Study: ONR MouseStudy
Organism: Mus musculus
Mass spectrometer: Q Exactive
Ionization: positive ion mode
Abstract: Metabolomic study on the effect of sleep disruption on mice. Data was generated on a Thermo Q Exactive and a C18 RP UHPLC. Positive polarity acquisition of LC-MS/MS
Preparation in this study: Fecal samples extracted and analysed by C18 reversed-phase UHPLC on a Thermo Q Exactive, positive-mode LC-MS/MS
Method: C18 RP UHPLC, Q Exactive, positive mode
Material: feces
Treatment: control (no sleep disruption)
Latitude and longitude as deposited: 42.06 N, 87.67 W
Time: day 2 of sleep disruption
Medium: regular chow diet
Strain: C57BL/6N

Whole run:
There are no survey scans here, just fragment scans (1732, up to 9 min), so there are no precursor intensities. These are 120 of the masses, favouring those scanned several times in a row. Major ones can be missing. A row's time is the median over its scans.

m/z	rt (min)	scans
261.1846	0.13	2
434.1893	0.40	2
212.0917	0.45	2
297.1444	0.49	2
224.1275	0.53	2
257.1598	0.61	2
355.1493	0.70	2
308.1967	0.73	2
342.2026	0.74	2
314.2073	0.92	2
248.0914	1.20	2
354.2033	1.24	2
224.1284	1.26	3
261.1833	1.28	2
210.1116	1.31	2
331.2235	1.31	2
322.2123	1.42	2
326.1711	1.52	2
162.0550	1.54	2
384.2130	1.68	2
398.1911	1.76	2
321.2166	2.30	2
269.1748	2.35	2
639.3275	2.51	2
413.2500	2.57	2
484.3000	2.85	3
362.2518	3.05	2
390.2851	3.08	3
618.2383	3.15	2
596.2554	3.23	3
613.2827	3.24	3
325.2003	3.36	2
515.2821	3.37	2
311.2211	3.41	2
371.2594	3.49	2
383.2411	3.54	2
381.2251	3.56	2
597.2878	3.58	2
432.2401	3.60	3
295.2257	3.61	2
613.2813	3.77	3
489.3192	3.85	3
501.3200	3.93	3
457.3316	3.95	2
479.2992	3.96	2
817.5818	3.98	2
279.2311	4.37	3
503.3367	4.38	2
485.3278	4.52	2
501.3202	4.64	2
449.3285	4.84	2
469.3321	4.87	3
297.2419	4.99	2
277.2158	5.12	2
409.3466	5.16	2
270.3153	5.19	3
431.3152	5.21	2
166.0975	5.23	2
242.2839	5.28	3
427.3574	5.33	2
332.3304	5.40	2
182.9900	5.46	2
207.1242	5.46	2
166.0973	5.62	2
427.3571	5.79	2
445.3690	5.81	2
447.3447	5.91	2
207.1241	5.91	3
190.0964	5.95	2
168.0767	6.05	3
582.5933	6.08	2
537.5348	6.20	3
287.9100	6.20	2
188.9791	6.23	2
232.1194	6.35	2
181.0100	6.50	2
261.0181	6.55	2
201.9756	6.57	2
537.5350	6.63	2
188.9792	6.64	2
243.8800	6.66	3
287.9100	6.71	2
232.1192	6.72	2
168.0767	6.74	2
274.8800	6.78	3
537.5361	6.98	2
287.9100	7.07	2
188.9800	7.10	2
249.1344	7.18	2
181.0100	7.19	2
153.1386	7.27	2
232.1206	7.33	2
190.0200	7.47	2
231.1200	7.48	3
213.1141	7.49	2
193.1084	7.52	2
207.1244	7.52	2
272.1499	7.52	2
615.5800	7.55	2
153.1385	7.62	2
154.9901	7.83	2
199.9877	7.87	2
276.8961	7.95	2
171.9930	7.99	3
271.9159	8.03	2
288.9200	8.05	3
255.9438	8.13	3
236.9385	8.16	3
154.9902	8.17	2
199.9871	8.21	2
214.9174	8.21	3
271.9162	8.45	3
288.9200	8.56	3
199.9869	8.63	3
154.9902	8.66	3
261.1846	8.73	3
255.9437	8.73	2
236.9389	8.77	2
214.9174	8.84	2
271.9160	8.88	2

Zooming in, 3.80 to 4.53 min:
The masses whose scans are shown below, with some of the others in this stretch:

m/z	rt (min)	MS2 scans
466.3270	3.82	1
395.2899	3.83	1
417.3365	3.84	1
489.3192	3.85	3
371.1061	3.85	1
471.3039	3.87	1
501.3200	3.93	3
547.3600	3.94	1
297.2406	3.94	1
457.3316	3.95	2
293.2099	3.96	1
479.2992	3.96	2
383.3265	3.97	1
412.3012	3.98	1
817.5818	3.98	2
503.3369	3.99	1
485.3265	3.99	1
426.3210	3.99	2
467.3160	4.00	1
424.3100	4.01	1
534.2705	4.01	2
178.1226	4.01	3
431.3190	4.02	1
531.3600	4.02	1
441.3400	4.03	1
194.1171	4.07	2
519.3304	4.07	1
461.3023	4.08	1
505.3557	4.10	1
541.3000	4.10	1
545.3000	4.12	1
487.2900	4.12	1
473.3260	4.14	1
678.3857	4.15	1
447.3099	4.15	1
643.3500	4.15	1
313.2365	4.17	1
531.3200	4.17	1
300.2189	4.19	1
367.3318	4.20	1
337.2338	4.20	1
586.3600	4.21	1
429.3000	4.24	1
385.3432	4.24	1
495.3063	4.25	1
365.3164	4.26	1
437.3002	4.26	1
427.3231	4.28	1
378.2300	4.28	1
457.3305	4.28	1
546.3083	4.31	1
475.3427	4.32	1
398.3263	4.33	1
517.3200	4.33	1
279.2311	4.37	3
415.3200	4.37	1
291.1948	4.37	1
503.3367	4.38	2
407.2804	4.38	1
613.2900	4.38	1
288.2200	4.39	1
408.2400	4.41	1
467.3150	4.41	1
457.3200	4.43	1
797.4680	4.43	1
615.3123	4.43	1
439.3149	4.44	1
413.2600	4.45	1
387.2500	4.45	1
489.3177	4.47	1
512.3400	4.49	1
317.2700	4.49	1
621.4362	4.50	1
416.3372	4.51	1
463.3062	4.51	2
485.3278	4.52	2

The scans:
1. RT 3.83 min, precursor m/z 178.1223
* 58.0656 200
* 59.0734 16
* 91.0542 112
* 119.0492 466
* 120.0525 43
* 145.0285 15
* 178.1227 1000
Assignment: Ion formula C11H16NO+; adduct and structure open. (p = 1.00). Likely class: Benzene and substituted derivatives.
Assigned peaks:
- 58.0656 C3H8N+
- 91.0542 C7H7+
- 119.0492 C8H7O+
- 178.1227 precursor
Candidates for C11H16NO [M]+, with the chance of each:
- (3-formylphenyl)methyl-trimethylazanium, C[N+](C)(C)Cc1cccc(C=O)c1 (0.34)
- (2-formylphenyl)methyl-trimethylazanium, C[N+](C)(C)Cc1ccccc1C=O (0.27)
- trimethyl(phenacyl)azanium, C[N+](C)(C)CC(=O)c1ccccc1 (0.16)
- (4-formylphenyl)methyl-trimethylazanium, C[N+](C)(C)Cc1ccc(C=O)cc1 (0.04)
- other (0.19)

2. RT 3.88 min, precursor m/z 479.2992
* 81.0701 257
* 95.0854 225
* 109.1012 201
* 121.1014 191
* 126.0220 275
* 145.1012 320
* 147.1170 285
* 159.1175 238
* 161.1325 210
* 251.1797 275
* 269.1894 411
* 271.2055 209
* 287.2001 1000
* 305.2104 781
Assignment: Likely formula C27H42O7 ([M+H]+, ion C27H43O7+). (p = 0.94). Likely class: Steroids and steroid derivatives.
Assigned peaks:
- 81.0701 C6H9+
- 95.0854 C7H11+
- 109.1012 C8H13+
- 145.1012 C11H13+
- 147.1170 C11H15+
- 159.1175 C12H15+
- 161.1325 C12H17+
- 251.1797 C19H23+
- 269.1894 C19H25O+
- 271.2055 C19H27O+
- 287.2001 C19H27O2+
- 305.2104 C19H29O3+

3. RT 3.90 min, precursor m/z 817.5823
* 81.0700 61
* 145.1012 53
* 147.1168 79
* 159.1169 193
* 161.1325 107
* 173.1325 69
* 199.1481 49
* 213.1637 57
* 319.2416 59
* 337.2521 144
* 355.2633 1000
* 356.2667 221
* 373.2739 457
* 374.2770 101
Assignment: Ion formula C48H81O10+; adduct and structure open. (p = 1.00). Likely class: Steroids and steroid derivatives.
Assigned peaks:
- 81.0700 C6H9+
- 145.1012 C11H13+
- 147.1168 C11H15+
- 159.1169 C12H15+
- 161.1325 C12H17+
- 173.1325 C13H17+
- 199.1481 C15H19+
- 213.1637 C16H21+
- 319.2416 C24H31+
- 337.2521 C24H33O+
- 355.2633 C24H35O2+
- 373.2739 C24H37O3+

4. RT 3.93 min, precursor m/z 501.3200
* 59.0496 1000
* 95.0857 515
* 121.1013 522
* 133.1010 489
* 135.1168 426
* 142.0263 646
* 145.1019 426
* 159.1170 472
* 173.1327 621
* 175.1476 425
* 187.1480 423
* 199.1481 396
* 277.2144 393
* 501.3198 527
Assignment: Ion formula C30H45O6+; adduct and structure open. (p = 1.00).
Assigned peaks:
- 59.0496 C3H7O+
- 95.0857 C7H11+
- 133.1010 C10H13+
- 135.1168 C10H15+
- 142.0263 C6H6O4+•
- 145.1019 C11H13+
- 159.1170 C12H15+
- 173.1327 C13H17+
- 175.1476 C13H19+
- 187.1480 C14H19+
- 199.1481 C15H19+
- 501.3198 precursor

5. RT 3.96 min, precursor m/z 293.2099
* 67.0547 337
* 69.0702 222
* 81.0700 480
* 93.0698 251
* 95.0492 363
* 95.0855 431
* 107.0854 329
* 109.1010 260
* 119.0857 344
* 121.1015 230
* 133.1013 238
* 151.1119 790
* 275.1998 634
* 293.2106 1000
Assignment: Ion formula C18H29O3+; adduct and structure open. (p = 1.00). Likely class: Fatty Acyls.
Assigned peaks:
- 67.0547 C5H7+
- 69.0702 C5H9+
- 81.0700 C6H9+
- 93.0698 C7H9+
- 95.0492 C6H7O+
- 95.0855 C7H11+
- 107.0854 C8H11+
- 109.1010 C8H13+
- 119.0857 C9H11+
- 133.1013 C10H13+
- 151.1119 C10H15O+
- 275.1998 C18H27O2+
- 293.2106 precursor

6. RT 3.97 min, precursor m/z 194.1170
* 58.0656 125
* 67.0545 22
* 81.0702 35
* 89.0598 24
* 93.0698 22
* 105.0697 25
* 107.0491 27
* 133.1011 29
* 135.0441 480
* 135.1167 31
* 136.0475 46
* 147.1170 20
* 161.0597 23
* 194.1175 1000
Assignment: Ion formula C11H16NO2+; adduct and structure open. (p = 1.00).
Assigned peaks:
- 58.0656 C3H8N+
- 67.0545 C5H7+
- 81.0702 C6H9+
- 93.0698 C7H9+
- 105.0697 C8H9+
- 107.0491 C7H7O+
- 133.1011 C10H13+
- 135.0441 C8H7O2+
- 135.1167 C10H15+
- 194.1175 precursor

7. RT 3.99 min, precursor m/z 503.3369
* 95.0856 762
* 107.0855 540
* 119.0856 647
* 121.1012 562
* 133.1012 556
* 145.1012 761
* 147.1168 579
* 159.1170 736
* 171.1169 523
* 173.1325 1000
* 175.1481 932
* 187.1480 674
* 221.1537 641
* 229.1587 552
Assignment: Tentative: ilexgeninA (C30H46O6, [M+H]+), CC1CCC2(C(=O)O)CCC3(C)C(=CCC4C5(C)CCC(O)C(C)(C(=O)O)C5CCC43C)C2C1(C)O, or a close isomer. Class: Lipids and lipid-like molecules > Prenol lipids.
Assigned peaks:
- 95.0856 C7H11+
- 107.0855 C8H11+
- 119.0856 C9H11+
- 133.1012 C10H13+
- 145.1012 C11H13+
- 147.1168 C11H15+
- 159.1170 C12H15+
- 171.1169 C13H15+
- 173.1325 C13H17+
- 175.1481 C13H19+
- 187.1480 C14H19+
- 221.1537 C14H21O2+

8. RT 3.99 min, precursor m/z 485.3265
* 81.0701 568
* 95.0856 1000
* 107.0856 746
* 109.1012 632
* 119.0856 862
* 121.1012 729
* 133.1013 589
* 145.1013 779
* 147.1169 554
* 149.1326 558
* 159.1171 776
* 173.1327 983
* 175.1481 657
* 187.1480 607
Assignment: Comes out with scan 7, and together they fit one molecule, C30H46O6, as [M+H]+ there and [M+H-H2O]+ here. So this ion is probably C30H45O5+.
Assigned peaks:
- 81.0701 C6H9+
- 95.0856 C7H11+
- 107.0856 C8H11+
- 109.1012 C8H13+
- 119.0856 C9H11+
- 133.1013 C10H13+
- 145.1013 C11H13+
- 147.1169 C11H15+
- 149.1326 C11H17+
- 159.1171 C12H15+
- 173.1327 C13H17+
- 175.1481 C13H19+
- 187.1480 C14H19+

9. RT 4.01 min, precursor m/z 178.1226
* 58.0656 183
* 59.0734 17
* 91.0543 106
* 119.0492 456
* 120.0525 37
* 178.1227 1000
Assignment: Ion formula C11H16NO+; adduct and structure open. (p = 1.00). Likely class: Benzene and substituted derivatives.
Assigned peaks:
- 58.0656 C3H8N+
- 91.0543 C7H7+
- 119.0492 C8H7O+
- 178.1227 precursor
Candidates for C11H16NO [M]+, with the chance of each:
- (3-formylphenyl)methyl-trimethylazanium, C[N+](C)(C)Cc1cccc(C=O)c1 (0.34)
- (2-formylphenyl)methyl-trimethylazanium, C[N+](C)(C)Cc1ccccc1C=O (0.27)
- trimethyl(phenacyl)azanium, C[N+](C)(C)CC(=O)c1ccccc1 (0.16)
- (4-formylphenyl)methyl-trimethylazanium, C[N+](C)(C)Cc1ccc(C=O)cc1 (0.04)
- other (0.19)

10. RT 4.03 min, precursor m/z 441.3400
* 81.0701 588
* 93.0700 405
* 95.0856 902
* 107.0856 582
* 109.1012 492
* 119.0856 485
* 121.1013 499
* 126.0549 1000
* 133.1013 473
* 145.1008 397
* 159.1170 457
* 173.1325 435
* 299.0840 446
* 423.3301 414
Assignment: Mass differences fit H2O to 423.3301. Fragments with one fitting formula: 173.1325 C13H17+, 159.1170 C12H15+, 145.1008 C11H13+, 133.1013 C10H13+, 119.0856 C9H11+, 109.1012 C8H13+, 107.0856 C8H11+, 95.0856 C7H11+, 93.0700 C7H9+, 81.0701 C6H9+. No formula scored well. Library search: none.

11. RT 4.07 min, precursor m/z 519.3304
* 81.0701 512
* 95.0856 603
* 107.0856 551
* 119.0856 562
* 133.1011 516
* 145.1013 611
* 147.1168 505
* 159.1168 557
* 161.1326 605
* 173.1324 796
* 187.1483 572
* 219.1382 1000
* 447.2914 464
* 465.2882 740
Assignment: Likely formula C30H46O7 ([M+H]+, ion C30H47O7+). (p = 0.94).
Assigned peaks:
- 81.0701 C6H9+
- 95.0856 C7H11+
- 107.0856 C8H11+
- 119.0856 C9H11+
- 133.1011 C10H13+
- 145.1013 C11H13+
- 147.1168 C11H15+
- 159.1168 C12H15+
- 161.1326 C12H17+
- 173.1324 C13H17+
- 187.1483 C14H19+
- 219.1382 C14H19O2+
- 447.2914 C30H39O3+

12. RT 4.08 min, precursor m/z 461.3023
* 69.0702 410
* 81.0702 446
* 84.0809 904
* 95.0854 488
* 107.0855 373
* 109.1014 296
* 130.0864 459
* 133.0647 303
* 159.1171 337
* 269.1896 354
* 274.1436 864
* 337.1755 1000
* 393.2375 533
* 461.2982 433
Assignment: Ion formula C26H41N2O5+; adduct and structure open. (p = 0.98).
Assigned peaks:
- 69.0702 C5H9+
- 81.0702 C6H9+
- 84.0809 C5H10N+
- 95.0854 C7H11+
- 107.0855 C8H11+
- 109.1014 C8H13+
- 130.0864 C6H12NO2+
- 133.0647 C9H9O+
- 159.1171 C12H15+
- 269.1896 C19H25O+
- 274.1436 C16H20NO3+
- 337.1755 C17H25N2O5+
- 393.2375 C21H33N2O5+
- 461.2982 precursor

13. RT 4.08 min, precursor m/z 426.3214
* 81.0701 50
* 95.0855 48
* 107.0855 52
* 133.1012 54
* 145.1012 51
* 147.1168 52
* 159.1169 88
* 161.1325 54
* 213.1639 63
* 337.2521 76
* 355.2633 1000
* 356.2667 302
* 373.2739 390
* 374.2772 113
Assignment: Level 2: cholic acid | C24H40O5 | [M+NH4]+ | CC(CCC(=O)O)C1CCC2C3C(O)CC4CC(O)CCC4(C)C3CC(O)C12C. Compound class: Lipids and lipid-like molecules > Steroids and steroid derivatives.
Assigned peaks:
- 81.0701 C6H9+
- 95.0855 C7H11+
- 107.0855 C8H11+
- 133.1012 C10H13+
- 145.1012 C11H13+
- 147.1168 C11H15+
- 159.1169 C12H15+
- 161.1325 C12H17+
- 213.1639 C16H21+
- 337.2521 C24H33O+
- 355.2633 C24H35O2+
- 373.2739 C24H37O3+

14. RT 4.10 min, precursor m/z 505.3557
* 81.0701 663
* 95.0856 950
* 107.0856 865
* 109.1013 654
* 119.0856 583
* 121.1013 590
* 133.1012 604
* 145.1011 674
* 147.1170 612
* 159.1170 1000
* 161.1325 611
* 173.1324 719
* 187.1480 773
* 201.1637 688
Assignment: Likely formula C30H48O6 ([M+H]+, ion C30H49O6+). (p = 0.98). Likely class: Prenol lipids.
Assigned peaks:
- 81.0701 C6H9+
- 95.0856 C7H11+
- 107.0856 C8H11+
- 109.1013 C8H13+
- 119.0856 C9H11+
- 133.1012 C10H13+
- 145.1011 C11H13+
- 147.1170 C11H15+
- 159.1170 C12H15+
- 161.1325 C12H17+
- 173.1324 C13H17+
- 187.1480 C14H19+
- 201.1637 C15H21+
Candidates for C30H48O6 [M+H]+, with the chance of each:
- Myrianthic acid, CC1CCC2(C(=O)O)CCC3(C)C(=CCC4C5(C)CC(O)C(O)C(C)(CO)C5CCC43C)C2C1(C)O (0.07)
- CC1(C)CCC23C(=O)OC4(CCC5C6(C)CC(O)C(O)C(C)(CO)C6CCC5(C)C4(C)CC2O)C3C1 (0.05)
- other (0.88)

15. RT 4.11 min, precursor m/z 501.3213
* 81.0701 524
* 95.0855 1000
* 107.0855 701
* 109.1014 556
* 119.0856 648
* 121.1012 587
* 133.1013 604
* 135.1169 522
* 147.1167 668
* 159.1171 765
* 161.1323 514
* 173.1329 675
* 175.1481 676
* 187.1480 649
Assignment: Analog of ilexgeninA (CC1CCC2(C(=O)O)CCC3(C)C(=CCC4C5(C)CCC(O)C(C)(C(=O)O)C5CCC43C)C2C1(C)O); mass difference -2.0157, -H2. Likely C30H44O6, observed as [M+H]+. The link is tentative.
Assigned peaks:
- 81.0701 C6H9+
- 95.0855 C7H11+
- 107.0855 C8H11+
- 109.1014 C8H13+
- 119.0856 C9H11+
- 133.1013 C10H13+
- 135.1169 C10H15+
- 147.1167 C11H15+
- 159.1171 C12H15+
- 161.1323 C12H17+
- 173.1329 C13H17+
- 175.1481 C13H19+
- 187.1480 C14H19+

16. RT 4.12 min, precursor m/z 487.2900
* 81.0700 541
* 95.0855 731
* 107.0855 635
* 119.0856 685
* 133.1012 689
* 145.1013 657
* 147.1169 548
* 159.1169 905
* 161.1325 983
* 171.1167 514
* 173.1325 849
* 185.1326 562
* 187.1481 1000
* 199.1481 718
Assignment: Fragments with one fitting formula: 173.1325 C13H17+, 171.1167 C13H15+, 161.1325 C12H17+, 159.1169 C12H15+, 147.1169 C11H15+, 145.1013 C11H13+, 133.1012 C10H13+, 119.0856 C9H11+, 107.0855 C8H11+, 95.0855 C7H11+, 81.0700 C6H9+. Candidate ion formulas, none certain: C25H43O9+ 0.35. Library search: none.

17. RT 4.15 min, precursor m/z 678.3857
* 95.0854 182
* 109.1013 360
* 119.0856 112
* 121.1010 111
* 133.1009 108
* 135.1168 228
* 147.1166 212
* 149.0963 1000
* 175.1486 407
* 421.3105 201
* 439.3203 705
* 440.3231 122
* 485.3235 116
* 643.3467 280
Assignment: Likely formula C36H52O11 ([M+NH4]+, ion C36H56NO11+). (p = 0.97).
Assigned peaks:
- 95.0854 C7H11+
- 109.1013 C8H13+
- 119.0856 C9H11+
- 133.1009 C10H13+
- 135.1168 C10H15+
- 147.1166 C11H15+
- 149.0963 C10H13O+
- 175.1486 C13H19+
- 421.3105 C29H41O2+
- 439.3203 C29H43O3+
- 485.3235 C30H45O5+
- 643.3467 C36H51O10+

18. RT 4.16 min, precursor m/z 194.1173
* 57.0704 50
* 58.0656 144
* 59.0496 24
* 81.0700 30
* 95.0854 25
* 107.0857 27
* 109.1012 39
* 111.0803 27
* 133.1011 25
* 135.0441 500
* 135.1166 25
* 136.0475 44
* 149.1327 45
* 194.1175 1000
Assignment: Ion formula C11H16NO2+; adduct and structure open. (p = 1.00).
Assigned peaks:
- 57.0704 C4H9+
- 58.0656 C3H8N+
- 59.0496 C3H7O+
- 81.0700 C6H9+
- 95.0854 C7H11+
- 107.0857 C8H11+
- 109.1012 C8H13+
- 111.0803 C7H11O+
- 133.1011 C10H13+
- 135.0441 C8H7O2+
- 135.1166 C10H15+
- 194.1175 precursor

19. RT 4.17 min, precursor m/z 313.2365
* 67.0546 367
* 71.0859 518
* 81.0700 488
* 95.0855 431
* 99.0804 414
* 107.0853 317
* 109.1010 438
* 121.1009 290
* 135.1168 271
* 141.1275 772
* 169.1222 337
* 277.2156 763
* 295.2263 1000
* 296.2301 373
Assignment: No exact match. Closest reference: FA 18:3;O ([M+H]+ 295.2268), shifted by +18.0106 (+H2O). Ion formula C18H33O4+. Treat the relationship as a lead only.
Assigned peaks:
- 67.0546 C5H7+
- 71.0859 C5H11+
- 81.0700 C6H9+
- 95.0855 C7H11+
- 99.0804 C6H11O+
- 107.0853 C8H11+
- 109.1010 C8H13+
- 135.1168 C10H15+
- 141.1275 C9H17O+
- 169.1222 C10H17O2+
- 277.2156 C18H29O2+
- 295.2263 C18H31O3+

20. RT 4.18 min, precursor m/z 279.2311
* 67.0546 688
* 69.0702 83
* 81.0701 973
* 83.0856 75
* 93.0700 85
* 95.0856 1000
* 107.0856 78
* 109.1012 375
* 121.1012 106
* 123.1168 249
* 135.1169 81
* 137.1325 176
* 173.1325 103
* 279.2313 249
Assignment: Ion formula C18H31O2+; adduct and structure open. (p = 1.00). Likely class: Fatty Acyls.
Assigned peaks:
- 67.0546 C5H7+
- 69.0702 C5H9+
- 81.0701 C6H9+
- 83.0856 C6H11+
- 93.0700 C7H9+
- 95.0856 C7H11+
- 107.0856 C8H11+
- 109.1012 C8H13+
- 123.1168 C9H15+
- 135.1169 C10H15+
- 137.1325 C10H17+
- 279.2313 precursor

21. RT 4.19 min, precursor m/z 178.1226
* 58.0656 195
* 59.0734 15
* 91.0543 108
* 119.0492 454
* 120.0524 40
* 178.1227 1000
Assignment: Ion formula C11H16NO+; adduct and structure open. (p = 1.00). Likely class: Benzene and substituted derivatives.
Assigned peaks:
- 58.0656 C3H8N+
- 91.0543 C7H7+
- 119.0492 C8H7O+
- 178.1227 precursor
Candidates for C11H16NO [M]+, with the chance of each:
- (3-formylphenyl)methyl-trimethylazanium, C[N+](C)(C)Cc1cccc(C=O)c1 (0.34)
- (2-formylphenyl)methyl-trimethylazanium, C[N+](C)(C)Cc1ccccc1C=O (0.27)
- trimethyl(phenacyl)azanium, C[N+](C)(C)CC(=O)c1ccccc1 (0.16)
- (4-formylphenyl)methyl-trimethylazanium, C[N+](C)(C)Cc1ccc(C=O)cc1 (0.04)
- other (0.19)

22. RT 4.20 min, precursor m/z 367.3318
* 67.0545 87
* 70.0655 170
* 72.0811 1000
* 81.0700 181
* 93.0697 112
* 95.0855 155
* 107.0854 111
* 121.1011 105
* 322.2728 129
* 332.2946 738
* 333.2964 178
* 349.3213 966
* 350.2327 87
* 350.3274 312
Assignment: Ion formula C22H43N2O2+; adduct and structure open. (p = 0.99).
Assigned peaks:
- 67.0545 C5H7+
- 70.0655 C4H8N+
- 72.0811 C4H10N+
- 81.0700 C6H9+
- 93.0697 C7H9+
- 95.0855 C7H11+
- 107.0854 C8H11+
- 322.2728 C20H36NO2+
- 332.2946 C22H38NO+
- 349.3213 C22H41N2O+

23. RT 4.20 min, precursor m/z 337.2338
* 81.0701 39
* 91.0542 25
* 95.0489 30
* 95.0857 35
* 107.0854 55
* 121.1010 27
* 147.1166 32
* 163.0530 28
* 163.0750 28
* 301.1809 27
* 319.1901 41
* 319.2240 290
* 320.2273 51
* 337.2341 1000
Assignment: Likely formula C18H34O4 ([M+Na]+, ion C18H34NaO4+). (p = 0.92).
Assigned peaks:
- 81.0701 C6H9+
- 91.0542 C7H7+
- 95.0489 C6H7O+
- 95.0857 C7H11+
- 107.0854 C8H11+
- 147.1166 C11H15+
- 319.2240 C18H32NaO3+
- 337.2341 precursor

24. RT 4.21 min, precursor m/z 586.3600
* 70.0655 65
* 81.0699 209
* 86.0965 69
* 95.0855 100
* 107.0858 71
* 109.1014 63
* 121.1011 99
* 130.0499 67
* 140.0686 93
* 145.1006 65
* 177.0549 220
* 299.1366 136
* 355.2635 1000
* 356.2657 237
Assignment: Best ion formula, uncertain: C30H52NO10+. This scan alone may not settle the call. Some main peaks are unassigned, so the spectrum may be mixed.

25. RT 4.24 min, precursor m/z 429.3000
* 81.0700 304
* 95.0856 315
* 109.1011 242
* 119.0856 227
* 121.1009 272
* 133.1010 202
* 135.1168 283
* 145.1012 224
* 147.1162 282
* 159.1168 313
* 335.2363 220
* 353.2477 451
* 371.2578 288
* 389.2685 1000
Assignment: Ion formula C27H41O4+; adduct and structure open. (p = 1.00). Likely class: Steroids and steroid derivatives.
Assigned peaks:
- 81.0700 C6H9+
- 95.0856 C7H11+
- 109.1011 C8H13+
- 119.0856 C9H11+
- 133.1010 C10H13+
- 135.1168 C10H15+
- 145.1012 C11H13+
- 147.1162 C11H15+
- 159.1168 C12H15+
- 335.2363 C24H31O+
- 353.2477 C24H33O2+
- 371.2578 C24H35O3+
- 389.2685 C24H37O4+

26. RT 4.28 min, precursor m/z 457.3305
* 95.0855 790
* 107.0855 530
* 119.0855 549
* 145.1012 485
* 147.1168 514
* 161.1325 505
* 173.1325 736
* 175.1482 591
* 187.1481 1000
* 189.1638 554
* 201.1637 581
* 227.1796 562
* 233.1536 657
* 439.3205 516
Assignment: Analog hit: Platanic acid | CC(=O)C1CCC2(C(=O)O)CCC3(C)C(CCC4C5(C)CCC(O)C(C)(C)C5CCC43C)C12 | [M+H]+ | delta -2.0157 | -H2. Ion C29H45O4+, neutral C29H44O4. Probably two fewer hydrogens (one more ring or double bond); the site is not known. Treat the relationship as a lead only.
Assigned peaks:
- 95.0855 C7H11+
- 107.0855 C8H11+
- 119.0855 C9H11+
- 145.1012 C11H13+
- 147.1168 C11H15+
- 161.1325 C12H17+
- 173.1325 C13H17+
- 175.1482 C13H19+
- 187.1481 C14H19+
- 189.1638 C14H21+
- 201.1637 C15H21+
- 233.1536 C15H21O2+
- 439.3205 C29H43O3+

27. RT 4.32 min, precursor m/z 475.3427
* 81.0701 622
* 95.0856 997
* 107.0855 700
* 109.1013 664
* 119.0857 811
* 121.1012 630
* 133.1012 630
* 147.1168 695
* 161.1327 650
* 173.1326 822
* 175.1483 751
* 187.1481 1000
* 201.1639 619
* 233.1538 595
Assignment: Level 3: related to the [M+H]+ ion of ilexgeninA, CC1CCC2(C(=O)O)CCC3(C)C(=CCC4C5(C)CCC(O)C(C)(C(=O)O)C5CCC43C)C2C1(C)O, with -CO (-27.9949 Da). Likely C29H46O5, observed as [M+H]+. The scaffold is a hypothesis.
Assigned peaks:
- 81.0701 C6H9+
- 95.0856 C7H11+
- 107.0855 C8H11+
- 109.1013 C8H13+
- 119.0857 C9H11+
- 133.1012 C10H13+
- 147.1168 C11H15+
- 161.1327 C12H17+
- 173.1326 C13H17+
- 175.1483 C13H19+
- 187.1481 C14H19+
- 201.1639 C15H21+

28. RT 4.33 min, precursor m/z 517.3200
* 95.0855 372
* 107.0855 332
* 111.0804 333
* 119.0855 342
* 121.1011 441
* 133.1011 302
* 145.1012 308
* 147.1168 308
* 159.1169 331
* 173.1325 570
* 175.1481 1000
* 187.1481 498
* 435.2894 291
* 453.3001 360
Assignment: Likely formula C30H44O7 ([M+H]+, ion C30H45O7+). (p = 0.97). Likely class: Prenol lipids.
Assigned peaks:
- 95.0855 C7H11+
- 107.0855 C8H11+
- 111.0804 C7H11O+
- 119.0855 C9H11+
- 133.1011 C10H13+
- 145.1012 C11H13+
- 147.1168 C11H15+
- 159.1169 C12H15+
- 173.1325 C13H17+
- 175.1481 C13H19+
- 187.1481 C14H19+
- 435.2894 C29H39O3+
- 453.3001 C29H41O4+

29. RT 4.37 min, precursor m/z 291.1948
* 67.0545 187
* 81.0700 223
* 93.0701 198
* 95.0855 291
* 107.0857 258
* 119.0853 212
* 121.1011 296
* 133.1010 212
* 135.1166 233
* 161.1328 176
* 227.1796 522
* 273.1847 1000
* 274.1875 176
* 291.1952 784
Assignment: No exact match. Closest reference: ChenoDeoxyCholic acid, CC(CCC(=O)O)C1CCC2C3C(O)CC4CC(O)CCC4(C)C3CCC12C ([M+H-H2O]+ 375.2894), shifted by -84.0939 (-C6H12). That gives C18H27O3+. The link is tentative.
Assigned peaks:
- 67.0545 C5H7+
- 81.0700 C6H9+
- 93.0701 C7H9+
- 95.0855 C7H11+
- 107.0857 C8H11+
- 119.0853 C9H11+
- 133.1010 C10H13+
- 135.1166 C10H15+
- 161.1328 C12H17+
- 273.1847 C18H25O2+
- 291.1952 precursor

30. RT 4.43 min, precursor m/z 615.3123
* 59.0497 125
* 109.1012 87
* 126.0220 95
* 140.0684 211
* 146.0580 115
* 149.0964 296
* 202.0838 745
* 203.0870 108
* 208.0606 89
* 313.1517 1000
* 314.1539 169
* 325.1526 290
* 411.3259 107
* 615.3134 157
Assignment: Likely formula C33H44N4O6 ([M+Na]+, ion C33H44N4NaO6+). (p = 0.91).
Assigned peaks:
- 59.0497 C3H7O+
- 109.1012 C8H13+
- 140.0684 C5H11NNaO2+
- 146.0580 C7H9NNaO+
- 149.0964 C10H13O+
- 202.0838 C10H13NNaO2+
- 208.0606 C10H10NO4+
- 615.3134 precursor
Candidates for C33H44N4O6 [M+Na]+, with the chance of each:
- Urobilinogen, CCC1=C(C)C(Cc2[nH]c(Cc3[nH]c(CC4NC(=O)C(C)=C4CC)c(C)c3CCC(=O)O)c(CCC(=O)O)c2C)NC1=O (0.50)
- CCC1=C(C)C(Cc2[nH]c(Cc3[nH]c(CC4NC(=O)C(CC)=C4C)c(C)c3CCC(=O)O)c(CCC(=O)O)c2C)NC1=O (0.08)
- other (0.42)

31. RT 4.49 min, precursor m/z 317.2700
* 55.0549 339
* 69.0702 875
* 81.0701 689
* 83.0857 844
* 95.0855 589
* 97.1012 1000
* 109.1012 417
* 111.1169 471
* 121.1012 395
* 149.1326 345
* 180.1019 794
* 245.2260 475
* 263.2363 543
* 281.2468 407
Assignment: [M+H]+ of C18H36O4; probably 9,10-Dihydroxystearic acid, CCCCCCCCC(O)C(O)CCCCCCCC(=O)O or a near isomer. (p = 0.82). Likely class: Fatty Acyls.
Assigned peaks:
- 55.0549 C4H7+
- 69.0702 C5H9+
- 81.0701 C6H9+
- 83.0857 C6H11+
- 95.0855 C7H11+
- 97.1012 C7H13+
- 109.1012 C8H13+
- 111.1169 C8H15+
- 149.1326 C11H17+
- 245.2260 C18H29+
- 263.2363 C18H31O+
- 281.2468 C18H33O2+

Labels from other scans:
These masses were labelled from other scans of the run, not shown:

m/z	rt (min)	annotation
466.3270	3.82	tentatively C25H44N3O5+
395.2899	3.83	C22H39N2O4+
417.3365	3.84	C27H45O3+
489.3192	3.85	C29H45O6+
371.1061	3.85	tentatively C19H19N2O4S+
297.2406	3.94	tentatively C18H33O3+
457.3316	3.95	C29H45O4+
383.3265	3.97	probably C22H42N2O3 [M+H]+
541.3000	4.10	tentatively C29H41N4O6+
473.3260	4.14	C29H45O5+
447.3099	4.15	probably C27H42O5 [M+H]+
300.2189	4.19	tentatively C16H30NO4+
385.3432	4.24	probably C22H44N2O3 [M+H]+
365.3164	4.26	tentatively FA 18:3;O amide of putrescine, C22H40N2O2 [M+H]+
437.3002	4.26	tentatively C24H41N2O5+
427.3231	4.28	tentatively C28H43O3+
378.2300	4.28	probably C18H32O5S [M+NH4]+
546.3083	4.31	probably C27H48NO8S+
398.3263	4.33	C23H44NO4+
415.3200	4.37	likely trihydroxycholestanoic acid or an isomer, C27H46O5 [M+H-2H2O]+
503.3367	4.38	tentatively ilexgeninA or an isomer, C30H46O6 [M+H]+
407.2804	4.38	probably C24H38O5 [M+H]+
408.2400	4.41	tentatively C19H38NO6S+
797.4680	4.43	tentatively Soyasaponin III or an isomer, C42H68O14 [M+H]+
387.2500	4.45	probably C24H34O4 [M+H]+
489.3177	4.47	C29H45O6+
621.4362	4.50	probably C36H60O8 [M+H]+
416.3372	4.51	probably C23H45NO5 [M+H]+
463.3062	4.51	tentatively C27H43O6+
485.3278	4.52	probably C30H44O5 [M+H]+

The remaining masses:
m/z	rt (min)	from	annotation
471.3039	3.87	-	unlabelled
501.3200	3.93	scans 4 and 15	probably C30H44O6 [M+H]+
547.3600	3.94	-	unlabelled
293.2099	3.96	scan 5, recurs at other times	C18H29O3+ (perhaps background, or a peak's tail)
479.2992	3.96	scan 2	probably C27H42O7 [M+H]+
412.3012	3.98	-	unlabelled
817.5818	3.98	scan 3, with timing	probably [2M+H]+ of the molecule that gives 426.3210 (putatively cholic acid)
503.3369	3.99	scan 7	tentatively ilexgeninA or an isomer, C30H46O6 [M+H]+
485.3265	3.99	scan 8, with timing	probably [M+H-H2O]+ of the molecule that gives 503.3369 (tentatively ilexgeninA or an isomer)
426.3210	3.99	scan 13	putatively cholic acid, C24H40O5 [M+NH4]+
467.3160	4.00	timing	probably [M+H-2H2O]+ of the molecule that gives 503.3369 (tentatively ilexgeninA or an isomer)
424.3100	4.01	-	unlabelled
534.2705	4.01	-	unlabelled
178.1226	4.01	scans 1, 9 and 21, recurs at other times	C11H16NO+ (perhaps background, or a peak's tail)
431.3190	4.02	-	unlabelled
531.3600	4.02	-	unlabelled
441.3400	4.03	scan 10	unlabelled
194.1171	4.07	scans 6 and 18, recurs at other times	C11H16NO2+ (perhaps background, or a peak's tail)
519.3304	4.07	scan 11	probably C30H46O7 [M+H]+
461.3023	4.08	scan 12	C26H41N2O5+
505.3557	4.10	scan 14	probably C30H48O6 [M+H]+
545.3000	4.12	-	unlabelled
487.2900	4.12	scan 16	unlabelled
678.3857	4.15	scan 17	probably C36H52O11 [M+NH4]+
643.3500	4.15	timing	probably [M+H-H2O]+ of the molecule that gives 678.3857 (C36H52O11)
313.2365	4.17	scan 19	C18H33O4+
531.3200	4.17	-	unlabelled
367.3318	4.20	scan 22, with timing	probably [M+H-H2O]+ of the molecule that gives 385.3432 (C22H44N2O3)
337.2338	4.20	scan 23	probably C18H34O4 [M+Na]+
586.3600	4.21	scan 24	tentatively C30H52NO10+ (the spectrum may be mixed)
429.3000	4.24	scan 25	C27H41O4+
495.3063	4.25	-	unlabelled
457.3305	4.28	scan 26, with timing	probably [M+H-H2O]+ of the molecule that gives 475.3427 (C29H46O5)
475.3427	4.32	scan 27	probably C29H46O5 [M+H]+
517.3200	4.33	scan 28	probably C30H44O7 [M+H]+
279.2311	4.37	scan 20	C18H31O2+
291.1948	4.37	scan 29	C18H27O3+
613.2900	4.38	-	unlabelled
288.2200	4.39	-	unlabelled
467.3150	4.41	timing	probably [M+H-2H2O]+ of the molecule that gives 503.3367 (tentatively ilexgeninA or an isomer)
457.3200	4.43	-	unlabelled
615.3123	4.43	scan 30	probably C33H44N4O6 [M+Na]+
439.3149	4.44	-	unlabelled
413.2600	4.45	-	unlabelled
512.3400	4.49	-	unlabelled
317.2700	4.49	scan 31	likely 9,10-Dihydroxystearic acid or an isomer, C18H36O4 [M+H]+

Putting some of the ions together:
- At 3.99 min, 3 masses probably come from one molecule, tentatively ilexgeninA or an isomer (C30H46O6): 503.3369 [M+H]+, 485.3265 [M+H-H2O]+ and 467.3160 [M+H-2H2O]+.
- At 3.99 min, 2 masses probably come from one molecule, putatively cholic acid (C24H40O5): 426.3210 [M+NH4]+ and 817.5818 [2M+H]+.
- At 4.15 min, 2 masses probably come from one molecule, C36H52O11: 678.3857 [M+NH4]+ and 643.3500 [M+H-H2O]+.
- At 4.24 min, 2 masses probably come from one molecule, C22H44N2O3: 385.3432 [M+H]+ and 367.3318 [M+H-H2O]+.
- At 4.32 min, 2 masses probably come from one molecule, C29H46O5: 475.3427 [M+H]+ and 457.3305 [M+H-H2O]+.
- At 4.38 min, 2 masses probably come from one molecule, tentatively ilexgeninA or an isomer (C30H46O6): 503.3367 [M+H]+ and 467.3150 [M+H-2H2O]+.